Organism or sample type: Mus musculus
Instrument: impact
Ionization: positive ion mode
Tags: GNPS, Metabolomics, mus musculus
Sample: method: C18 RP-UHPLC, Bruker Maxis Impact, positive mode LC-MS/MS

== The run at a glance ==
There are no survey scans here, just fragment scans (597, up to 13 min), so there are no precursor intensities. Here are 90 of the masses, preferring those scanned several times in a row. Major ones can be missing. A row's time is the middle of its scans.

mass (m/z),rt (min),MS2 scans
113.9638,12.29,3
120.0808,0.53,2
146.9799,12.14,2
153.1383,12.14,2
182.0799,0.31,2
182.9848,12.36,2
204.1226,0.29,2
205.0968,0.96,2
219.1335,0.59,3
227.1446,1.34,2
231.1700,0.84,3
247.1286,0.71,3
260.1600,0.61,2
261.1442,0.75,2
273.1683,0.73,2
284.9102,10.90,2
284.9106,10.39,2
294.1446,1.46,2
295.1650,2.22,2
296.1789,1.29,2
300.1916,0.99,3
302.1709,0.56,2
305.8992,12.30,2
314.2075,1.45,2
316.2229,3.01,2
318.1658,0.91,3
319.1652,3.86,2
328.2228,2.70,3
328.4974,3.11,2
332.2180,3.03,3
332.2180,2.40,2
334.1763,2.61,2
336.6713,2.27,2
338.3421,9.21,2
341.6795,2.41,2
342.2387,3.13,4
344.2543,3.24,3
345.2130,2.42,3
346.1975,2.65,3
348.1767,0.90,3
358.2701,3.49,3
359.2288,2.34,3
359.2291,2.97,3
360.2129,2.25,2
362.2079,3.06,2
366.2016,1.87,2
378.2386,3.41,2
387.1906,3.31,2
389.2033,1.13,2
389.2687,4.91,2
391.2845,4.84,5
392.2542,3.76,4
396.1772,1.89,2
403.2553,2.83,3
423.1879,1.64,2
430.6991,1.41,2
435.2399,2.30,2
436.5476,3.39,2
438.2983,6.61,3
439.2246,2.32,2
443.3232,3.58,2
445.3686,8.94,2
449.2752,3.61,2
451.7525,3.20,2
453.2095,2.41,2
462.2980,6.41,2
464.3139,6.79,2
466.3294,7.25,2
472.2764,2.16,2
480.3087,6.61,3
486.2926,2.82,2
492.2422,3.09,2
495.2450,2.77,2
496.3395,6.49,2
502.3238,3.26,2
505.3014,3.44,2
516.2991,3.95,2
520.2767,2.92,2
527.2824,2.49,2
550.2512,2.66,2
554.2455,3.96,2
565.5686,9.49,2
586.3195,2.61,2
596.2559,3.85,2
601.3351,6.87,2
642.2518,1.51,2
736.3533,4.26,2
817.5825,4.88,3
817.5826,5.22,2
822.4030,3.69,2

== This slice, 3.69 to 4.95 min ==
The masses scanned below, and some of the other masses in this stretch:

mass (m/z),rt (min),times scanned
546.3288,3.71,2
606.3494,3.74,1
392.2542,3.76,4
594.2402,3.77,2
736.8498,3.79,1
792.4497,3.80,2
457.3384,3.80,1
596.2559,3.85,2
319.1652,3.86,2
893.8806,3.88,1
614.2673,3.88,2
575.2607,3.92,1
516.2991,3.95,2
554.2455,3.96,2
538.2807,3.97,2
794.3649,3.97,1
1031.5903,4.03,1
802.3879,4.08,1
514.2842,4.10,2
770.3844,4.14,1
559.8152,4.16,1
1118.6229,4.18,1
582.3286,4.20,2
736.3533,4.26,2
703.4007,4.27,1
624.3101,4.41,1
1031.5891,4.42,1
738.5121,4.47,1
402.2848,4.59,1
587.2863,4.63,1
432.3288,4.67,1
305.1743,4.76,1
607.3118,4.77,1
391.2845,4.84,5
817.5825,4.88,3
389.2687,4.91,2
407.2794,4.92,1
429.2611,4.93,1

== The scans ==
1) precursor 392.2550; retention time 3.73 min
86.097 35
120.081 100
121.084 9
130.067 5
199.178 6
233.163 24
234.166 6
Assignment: [M+H]+ of C21H33N3O4; a weak lead is Phe-Leu-Ile, CCC(C)C(NC(=O)C(CC(C)C)NC(=O)C(N)Cc1ccccc1)C(=O)O or something close to it.

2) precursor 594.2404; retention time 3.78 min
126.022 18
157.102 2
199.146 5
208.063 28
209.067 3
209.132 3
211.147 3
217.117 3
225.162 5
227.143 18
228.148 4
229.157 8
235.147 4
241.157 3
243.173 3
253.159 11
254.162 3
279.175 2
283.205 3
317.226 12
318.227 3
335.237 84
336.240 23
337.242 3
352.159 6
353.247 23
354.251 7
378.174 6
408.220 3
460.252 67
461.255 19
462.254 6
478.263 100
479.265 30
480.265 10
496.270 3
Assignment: C26H44NO10S2+; most likely C26H43NO10S2 as [M+H]+. No structure assigned.
Fragment ions: 126.022 = C2H8NO3S+ | 208.063 = C7H14NO4S+ | 227.143 = C16H19O+ | 235.147 = C18H19+ | 253.159 = C18H21O+ | 317.226 = C24H29+ | 335.237 = C24H31O+ | 353.247 = C24H33O2+ | 478.263 = C22H40NO10+
Possible structures for C26H43NO10S2 [M+H]+ (probability): CC(CCC(=O)NCCS(=O)(=O)O)C1CCC2C3C(=O)CC4CC(OS(=O)(=O)O)CCC4(C)C3CC(O)C12C (in silico), p=0.04 | CC(CCC(=O)NCCS(=O)(=O)O)C1CCC2C3C(OS(=O)(=O)O)CC4CC(=O)CCC4(C)C3CC(O)C12C (in silico), p=0.03 | CC(CCC(=O)NCCS(=O)(=O)O)C1CCC2C3C(O)CC4CC(=O)CCC4(C)C3CC(OS(=O)(=O)O)C12C (in silico), p=0.03 | not listed, p=0.90

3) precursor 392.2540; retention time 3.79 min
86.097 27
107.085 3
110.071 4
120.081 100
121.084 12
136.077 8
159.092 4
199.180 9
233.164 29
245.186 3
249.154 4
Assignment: [M+H]+ of C21H33N3O4; a weak lead is Phe-Leu-Ile, CCC(C)C(NC(=O)C(CC(C)C)NC(=O)C(N)Cc1ccccc1)C(=O)O or something close to it. Likely class: Polypeptides.
Fragment ions: 199.180 = C11H23N2O+ | 233.164 = C14H21N2O+

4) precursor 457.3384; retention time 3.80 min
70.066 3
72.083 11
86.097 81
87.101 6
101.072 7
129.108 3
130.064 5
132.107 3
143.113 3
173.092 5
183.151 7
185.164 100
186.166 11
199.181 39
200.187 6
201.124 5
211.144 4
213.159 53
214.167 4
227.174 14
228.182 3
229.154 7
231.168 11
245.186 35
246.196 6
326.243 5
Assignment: C23H45N4O5+; most likely C23H44N4O5 as [M+H]+. No structure assigned.
Fragment ions: 86.097 = C5H12N+ | 101.072 = C4H9N2O+ | 173.092 = C7H13N2O3+ | 185.164 = C10H21N2O+ | 199.181 = C11H23N2O+ | 213.159 = C11H21N2O2+ | 229.154 = C11H21N2O3+ | 245.186 = C12H25N2O3+ | 246.196 = C15H24N3+ | 326.243 = C17H32N3O3+

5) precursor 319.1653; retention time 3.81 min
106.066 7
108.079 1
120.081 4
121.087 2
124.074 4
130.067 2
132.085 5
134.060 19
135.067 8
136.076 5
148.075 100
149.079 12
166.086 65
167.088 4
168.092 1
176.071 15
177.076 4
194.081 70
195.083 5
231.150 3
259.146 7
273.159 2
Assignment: C17H23N2O4+; most likely C17H22N2O4 as [M+H]+. No structure assigned.
Fragment ions: 106.066 = C7H8N+ | 134.060 = C8H8NO+ | 136.076 = C8H10NO+ | 148.075 = C9H10NO+ | 166.086 = C9H12NO2+ | 176.071 = C10H10NO2+ | 194.081 = C10H12NO3+

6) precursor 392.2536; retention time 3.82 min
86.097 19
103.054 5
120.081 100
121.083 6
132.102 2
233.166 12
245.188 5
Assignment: [M+H]+ of C21H33N3O4; a weak lead is Phe-Leu-Ile, CCC(C)C(NC(=O)C(CC(C)C)NC(=O)C(N)Cc1ccccc1)C(=O)O or something close to it.
Fragment ions: 86.097 = C5H12N+ | 103.054 = C8H7+

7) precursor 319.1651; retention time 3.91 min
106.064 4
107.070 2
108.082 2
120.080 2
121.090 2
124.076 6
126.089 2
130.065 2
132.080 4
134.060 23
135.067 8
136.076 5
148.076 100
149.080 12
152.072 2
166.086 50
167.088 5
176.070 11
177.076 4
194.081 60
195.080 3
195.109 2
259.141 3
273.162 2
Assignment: C17H23N2O4+; most likely C17H22N2O4 as [M+H]+. No structure assigned.
Fragment ions: 106.064 = C7H8N+ | 124.076 = C7H10NO+ | 132.080 = C9H10N+ | 134.060 = C8H8NO+ | 136.076 = C8H10NO+ | 148.076 = C9H10NO+ | 166.086 = C9H12NO2+ | 176.070 = C10H10NO2+ | 194.081 = C10H12NO3+

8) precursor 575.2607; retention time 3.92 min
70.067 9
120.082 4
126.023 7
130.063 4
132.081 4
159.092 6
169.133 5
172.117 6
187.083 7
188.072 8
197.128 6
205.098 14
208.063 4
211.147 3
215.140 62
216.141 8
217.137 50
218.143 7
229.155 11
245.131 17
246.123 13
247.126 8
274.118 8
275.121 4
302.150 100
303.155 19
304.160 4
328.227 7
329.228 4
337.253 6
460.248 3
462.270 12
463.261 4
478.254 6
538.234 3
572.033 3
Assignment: C30H35N6O6+; most likely C30H34N6O6 as [M+H]+. No structure assigned.
Fragment ions: 132.081 = C9H10N+ | 159.092 = C10H11N2+ | 169.133 = C9H17N2O+ | 187.083 = C6H11N4O3+ | 197.128 = C10H17N2O2+ | 205.098 = C11H13N2O2+ | 215.140 = C10H19N2O3+ | 229.155 = C11H21N2O3+ | 246.123 = C13H16N3O2+ | 274.118 = C14H16N3O3+ | 302.150 = C16H20N3O3+ | 328.227 = C21H30NO2+
Possible structures for C30H34N6O6 [M+H]+ (probability): NC(CO)C(=O)NC(Cc1c[nH]c2ccccc12)C(=O)N1CCCC1C(=O)NC(Cc1c[nH]c2ccccc12)C(=O)O (in silico), p=0.18 | NC(Cc1c[nH]c2ccccc12)C(=O)NC(CO)C(=O)N1CCCC1C(=O)NC(Cc1c[nH]c2ccccc12)C(=O)O (in silico), p=0.05 | not listed, p=0.77

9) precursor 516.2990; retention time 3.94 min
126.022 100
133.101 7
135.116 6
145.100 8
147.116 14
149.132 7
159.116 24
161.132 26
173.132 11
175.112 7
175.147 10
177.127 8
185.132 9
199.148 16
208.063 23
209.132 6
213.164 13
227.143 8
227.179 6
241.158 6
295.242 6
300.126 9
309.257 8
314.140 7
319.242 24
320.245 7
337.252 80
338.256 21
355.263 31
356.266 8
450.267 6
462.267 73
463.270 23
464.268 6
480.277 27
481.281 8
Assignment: C26H46NO7S+; most likely C26H45NO7S as [M+H]+. No structure assigned.
Fragment ions: 126.022 = C2H8NO3S+ | 133.101 = C10H13+ | 135.116 = C10H15+ | 145.100 = C11H13+ | 147.116 = C11H15+ | 149.132 = C11H17+ | 159.116 = C12H15+ | 161.132 = C12H17+ | 173.132 = C13H17+ | 175.112 = C12H15O+ | 175.147 = C13H19+ | 177.127 = C12H17O+ | 185.132 = C14H17+ | 199.148 = C15H19+ | 208.063 = C7H14NO4S+ | 209.132 = C16H17+ | 213.164 = C16H21+ | 227.143 = C16H19O+ | 227.179 = C17H23+ | 241.158 = C17H21O+ | 300.126 = C14H22NO4S+ | 309.257 = C23H33+ | 314.140 = C15H24NO4S+ | 319.242 = C24H31+ | 337.252 = C24H33O+ | 355.263 = C24H35O2+ | 450.267 = C25H40NO4S+ | 462.267 = C26H40NO4S+ | 464.268 = C22H42NO7S+ | 480.277 = C26H42NO5S+

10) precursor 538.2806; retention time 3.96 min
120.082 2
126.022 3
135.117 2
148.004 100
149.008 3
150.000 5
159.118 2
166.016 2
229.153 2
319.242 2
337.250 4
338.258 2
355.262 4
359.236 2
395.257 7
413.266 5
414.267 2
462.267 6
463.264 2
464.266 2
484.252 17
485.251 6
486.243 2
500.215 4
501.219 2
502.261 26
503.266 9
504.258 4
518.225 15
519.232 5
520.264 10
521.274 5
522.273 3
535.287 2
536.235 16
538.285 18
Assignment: Comes out with scan 9, and together they fit one molecule, C26H45NO7S, as [M+H]+ there and [M+Na]+ here. So this ion is probably C26H45NNaO7S+.
Fragment ions: 337.250 = C22H34NaO+ | 395.257 = C21H40NaO3S+ | 413.266 = C24H38NaO4+ | 462.267 = C26H40NO4S+ | 538.285 = C26H45NNaO7S+ (precursor)

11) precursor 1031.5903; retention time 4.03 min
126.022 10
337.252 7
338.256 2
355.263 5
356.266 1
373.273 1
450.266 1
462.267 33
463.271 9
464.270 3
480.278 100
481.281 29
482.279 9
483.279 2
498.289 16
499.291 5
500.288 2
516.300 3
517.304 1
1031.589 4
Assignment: The ion is C52H91N2O14S2+.
Fragment ions: 126.022 = C2H8NO3S+ | 355.263 = C24H35O2+ | 462.267 = C26H40NO4S+ | 482.279 = C22H44NO8S+ | 1031.589 = C52H91N2O14S2+ (precursor)

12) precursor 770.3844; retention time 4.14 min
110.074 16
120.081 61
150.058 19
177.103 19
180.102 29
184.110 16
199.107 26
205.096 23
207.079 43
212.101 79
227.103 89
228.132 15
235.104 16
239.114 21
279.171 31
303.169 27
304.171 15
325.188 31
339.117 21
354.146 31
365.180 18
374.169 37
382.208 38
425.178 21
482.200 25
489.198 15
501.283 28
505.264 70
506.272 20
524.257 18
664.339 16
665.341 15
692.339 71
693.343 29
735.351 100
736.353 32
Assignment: Precursor loses C6H6 to 692.339. No formula scored well. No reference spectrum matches.

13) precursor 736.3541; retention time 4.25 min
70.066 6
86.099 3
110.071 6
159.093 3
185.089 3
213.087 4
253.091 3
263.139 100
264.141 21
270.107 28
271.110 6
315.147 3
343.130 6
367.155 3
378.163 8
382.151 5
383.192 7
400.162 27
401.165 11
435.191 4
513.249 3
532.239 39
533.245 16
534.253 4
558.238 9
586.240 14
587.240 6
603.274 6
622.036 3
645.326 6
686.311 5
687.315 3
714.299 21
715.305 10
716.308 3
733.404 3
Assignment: Fragments with one fitting formula: 110.071 C5H8N3+, 70.066 C4H8N+. No formula scored well. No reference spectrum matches.

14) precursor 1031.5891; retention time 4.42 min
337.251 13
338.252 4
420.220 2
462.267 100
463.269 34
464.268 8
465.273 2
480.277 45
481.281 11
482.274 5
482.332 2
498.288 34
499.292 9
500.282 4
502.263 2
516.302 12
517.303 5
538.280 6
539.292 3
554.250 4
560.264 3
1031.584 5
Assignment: The ion is C52H91N2O14S2+.
Fragment ions: 462.267 = C26H40NO4S+ | 464.268 = C22H42NO7S+ | 480.277 = C26H42NO5S+ | 498.288 = C26H44NO6S+ | 500.282 = C29H42NO4S+ | 1031.584 = C52H91N2O14S2+ (precursor)

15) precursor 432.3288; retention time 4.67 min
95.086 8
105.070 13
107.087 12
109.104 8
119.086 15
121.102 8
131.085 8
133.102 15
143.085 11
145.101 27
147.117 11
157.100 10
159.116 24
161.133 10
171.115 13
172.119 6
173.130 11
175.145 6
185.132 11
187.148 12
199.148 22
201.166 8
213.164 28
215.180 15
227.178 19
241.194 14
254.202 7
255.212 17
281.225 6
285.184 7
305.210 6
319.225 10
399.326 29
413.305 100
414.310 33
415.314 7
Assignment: Fragments with one fitting formula: 157.100 C12H13+, 147.117 C11H15+, 145.101 C11H13+, 143.085 C11H11+, 131.085 C10H11+, 105.070 C8H9+. No formula scored well. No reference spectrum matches.

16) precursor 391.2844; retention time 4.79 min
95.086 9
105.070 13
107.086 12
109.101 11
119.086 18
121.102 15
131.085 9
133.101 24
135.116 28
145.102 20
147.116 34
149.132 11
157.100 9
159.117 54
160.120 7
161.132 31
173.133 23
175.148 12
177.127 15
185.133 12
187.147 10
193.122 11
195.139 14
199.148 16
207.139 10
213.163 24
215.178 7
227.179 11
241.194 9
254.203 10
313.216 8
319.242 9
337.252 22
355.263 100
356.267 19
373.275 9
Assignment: C24H39O4+; most likely C24H38O4 as [M+H]+. No structure assigned. Likely class: Steroids and steroid derivatives.
Fragment ions: 95.086 = C7H11+ | 105.070 = C8H9+ | 107.086 = C8H11+ | 109.101 = C8H13+ | 131.085 = C10H11+ | 133.101 = C10H13+ | 135.116 = C10H15+ | 145.102 = C11H13+ | 147.116 = C11H15+ | 149.132 = C11H17+ | 157.100 = C12H13+ | 159.117 = C12H15+ | 161.132 = C12H17+ | 173.133 = C13H17+ | 175.148 = C13H19+ | 177.127 = C12H17O+ | 185.133 = C14H17+ | 187.147 = C14H19+ | 193.122 = C12H17O2+ | 199.148 = C15H19+ | 213.163 = C16H21+ | 227.179 = C17H23+ | 241.194 = C18H25+ | 254.203 = C19H26+• | 313.216 = C21H29O2+ | 319.242 = C24H31+ | 337.252 = C24H33O+ | 355.263 = C24H35O2+
Possible structures (probability): CC(CCC(=O)O)C1CCC2C3CC(=O)C4CC(O)CCC4(C)C3CCC12C as [M+H]+, p=0.16 | 3beta,7beta-Dihydroxychol-5-en-24-oic Acid, CC(CCC(=O)O)C1CCC2C3C(O)C=C4CC(O)CCC4(C)C3CCC12C as [M+H]+, p=0.06 | Muricholic acid, CC(CCC(=O)O)C1CCC2C3C(O)C(O)C4CC(O)CCC4(C)C3CCC12C as [M+H-H2O]+, p=0.04 | 12alpha-hydroxy-3-oxo-5beta-cholan-24-oate, CC(CCC(=O)O)C1CCC2C3CCC4CC(=O)CCC4(C)C3CC(O)C12C as [M+H]+, p=0.04 | not listed, p=0.70

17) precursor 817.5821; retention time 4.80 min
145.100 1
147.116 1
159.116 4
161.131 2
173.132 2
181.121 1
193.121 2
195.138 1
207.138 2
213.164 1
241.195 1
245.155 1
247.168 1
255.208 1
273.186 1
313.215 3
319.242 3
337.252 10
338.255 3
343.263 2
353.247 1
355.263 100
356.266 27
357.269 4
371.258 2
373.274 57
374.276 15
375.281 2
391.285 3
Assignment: The ion is C48H81O10+. Likely class: Steroids and steroid derivatives.
Fragment ions: 159.116 = C12H15+ | 337.252 = C24H33O+ | 355.263 = C24H35O2+ | 373.274 = C24H37O3+

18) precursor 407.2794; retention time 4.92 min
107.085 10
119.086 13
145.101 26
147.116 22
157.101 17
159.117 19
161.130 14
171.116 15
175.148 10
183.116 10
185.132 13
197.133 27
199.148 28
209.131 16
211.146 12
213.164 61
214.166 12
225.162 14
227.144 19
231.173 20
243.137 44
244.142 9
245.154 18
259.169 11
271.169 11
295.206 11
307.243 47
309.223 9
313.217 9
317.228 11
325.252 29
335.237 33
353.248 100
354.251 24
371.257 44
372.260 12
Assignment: Putatively 3-alpha-7-beta-12-keto (C24H38O5, [M+H]+): CC(CCC(=O)O)C1CCC2C3C(O)CC4CC(O)CCC4(C)C3CC(=O)C12C.
Fragment ions: 107.085 = C8H11+ | 119.086 = C9H11+ | 145.101 = C11H13+ | 147.116 = C11H15+ | 157.101 = C12H13+ | 159.117 = C12H15+ | 171.116 = C13H15+ | 175.148 = C13H19+ | 183.116 = C14H15+ | 185.132 = C14H17+ | 197.133 = C15H17+ | 199.148 = C15H19+ | 213.164 = C16H21+ | 231.173 = C16H23O+ | 245.154 = C16H21O2+ | 259.169 = C17H23O2+ | 295.206 = C21H27O+ | 325.252 = C23H33O+ | 335.237 = C24H31O+ | 353.248 = C24H33O2+ | 371.257 = C24H35O3+

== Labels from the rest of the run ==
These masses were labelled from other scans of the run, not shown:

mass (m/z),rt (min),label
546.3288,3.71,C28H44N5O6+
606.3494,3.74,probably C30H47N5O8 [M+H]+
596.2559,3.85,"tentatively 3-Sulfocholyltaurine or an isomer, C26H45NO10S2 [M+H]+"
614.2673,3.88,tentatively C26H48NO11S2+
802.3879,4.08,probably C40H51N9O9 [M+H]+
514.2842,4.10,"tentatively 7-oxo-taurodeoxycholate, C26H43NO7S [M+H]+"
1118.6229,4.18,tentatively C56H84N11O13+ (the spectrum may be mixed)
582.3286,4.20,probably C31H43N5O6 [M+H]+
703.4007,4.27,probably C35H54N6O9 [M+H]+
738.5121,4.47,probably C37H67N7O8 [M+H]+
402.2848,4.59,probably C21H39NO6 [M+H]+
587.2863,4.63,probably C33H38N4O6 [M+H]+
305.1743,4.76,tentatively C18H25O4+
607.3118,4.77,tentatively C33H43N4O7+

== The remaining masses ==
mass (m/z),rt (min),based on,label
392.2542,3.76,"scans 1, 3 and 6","tentatively Phe-Leu-Ile or an isomer, C21H33N3O4 [M+H]+"
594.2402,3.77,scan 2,probably C26H43NO10S2 [M+H]+
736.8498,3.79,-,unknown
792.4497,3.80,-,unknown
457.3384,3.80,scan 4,probably C23H44N4O5 [M+H]+
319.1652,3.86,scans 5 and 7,probably C17H22N2O4 [M+H]+
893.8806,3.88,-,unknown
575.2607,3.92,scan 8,probably C30H34N6O6 [M+H]+
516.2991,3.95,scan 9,probably C26H45NO7S [M+H]+
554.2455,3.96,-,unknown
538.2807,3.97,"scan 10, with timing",probably [M+Na]+ of the molecule that gives 516.2991 (C26H45NO7S)
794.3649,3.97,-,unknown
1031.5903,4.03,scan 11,C52H91N2O14S2+
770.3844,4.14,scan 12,unknown
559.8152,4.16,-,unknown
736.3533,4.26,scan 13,unknown
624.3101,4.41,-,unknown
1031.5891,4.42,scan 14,C52H91N2O14S2+
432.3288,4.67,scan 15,unknown
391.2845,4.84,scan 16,probably C24H38O4 [M+H]+
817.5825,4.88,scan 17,C48H81O10+
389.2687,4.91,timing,probably [M+H-H2O]+ of the molecule that gives 407.2794 (putatively 3-alpha-7-beta-12-keto)
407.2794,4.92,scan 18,"putatively 3-alpha-7-beta-12-keto, C24H38O5 [M+H]+"
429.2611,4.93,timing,probably [M+Na]+ of the molecule that gives 407.2794 (putatively 3-alpha-7-beta-12-keto)

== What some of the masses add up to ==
- At 3.95 min, 2 masses probably come from one molecule, C26H45NO7S: 516.2991 [M+H]+ and 538.2807 [M+Na]+.
- At 4.92 min, 3 masses probably come from one molecule, putatively 3-alpha-7-beta-12-keto (C24H38O5): 407.2794 [M+H]+, 429.2611 [M+Na]+ and 389.2687 [M+H-H2O]+.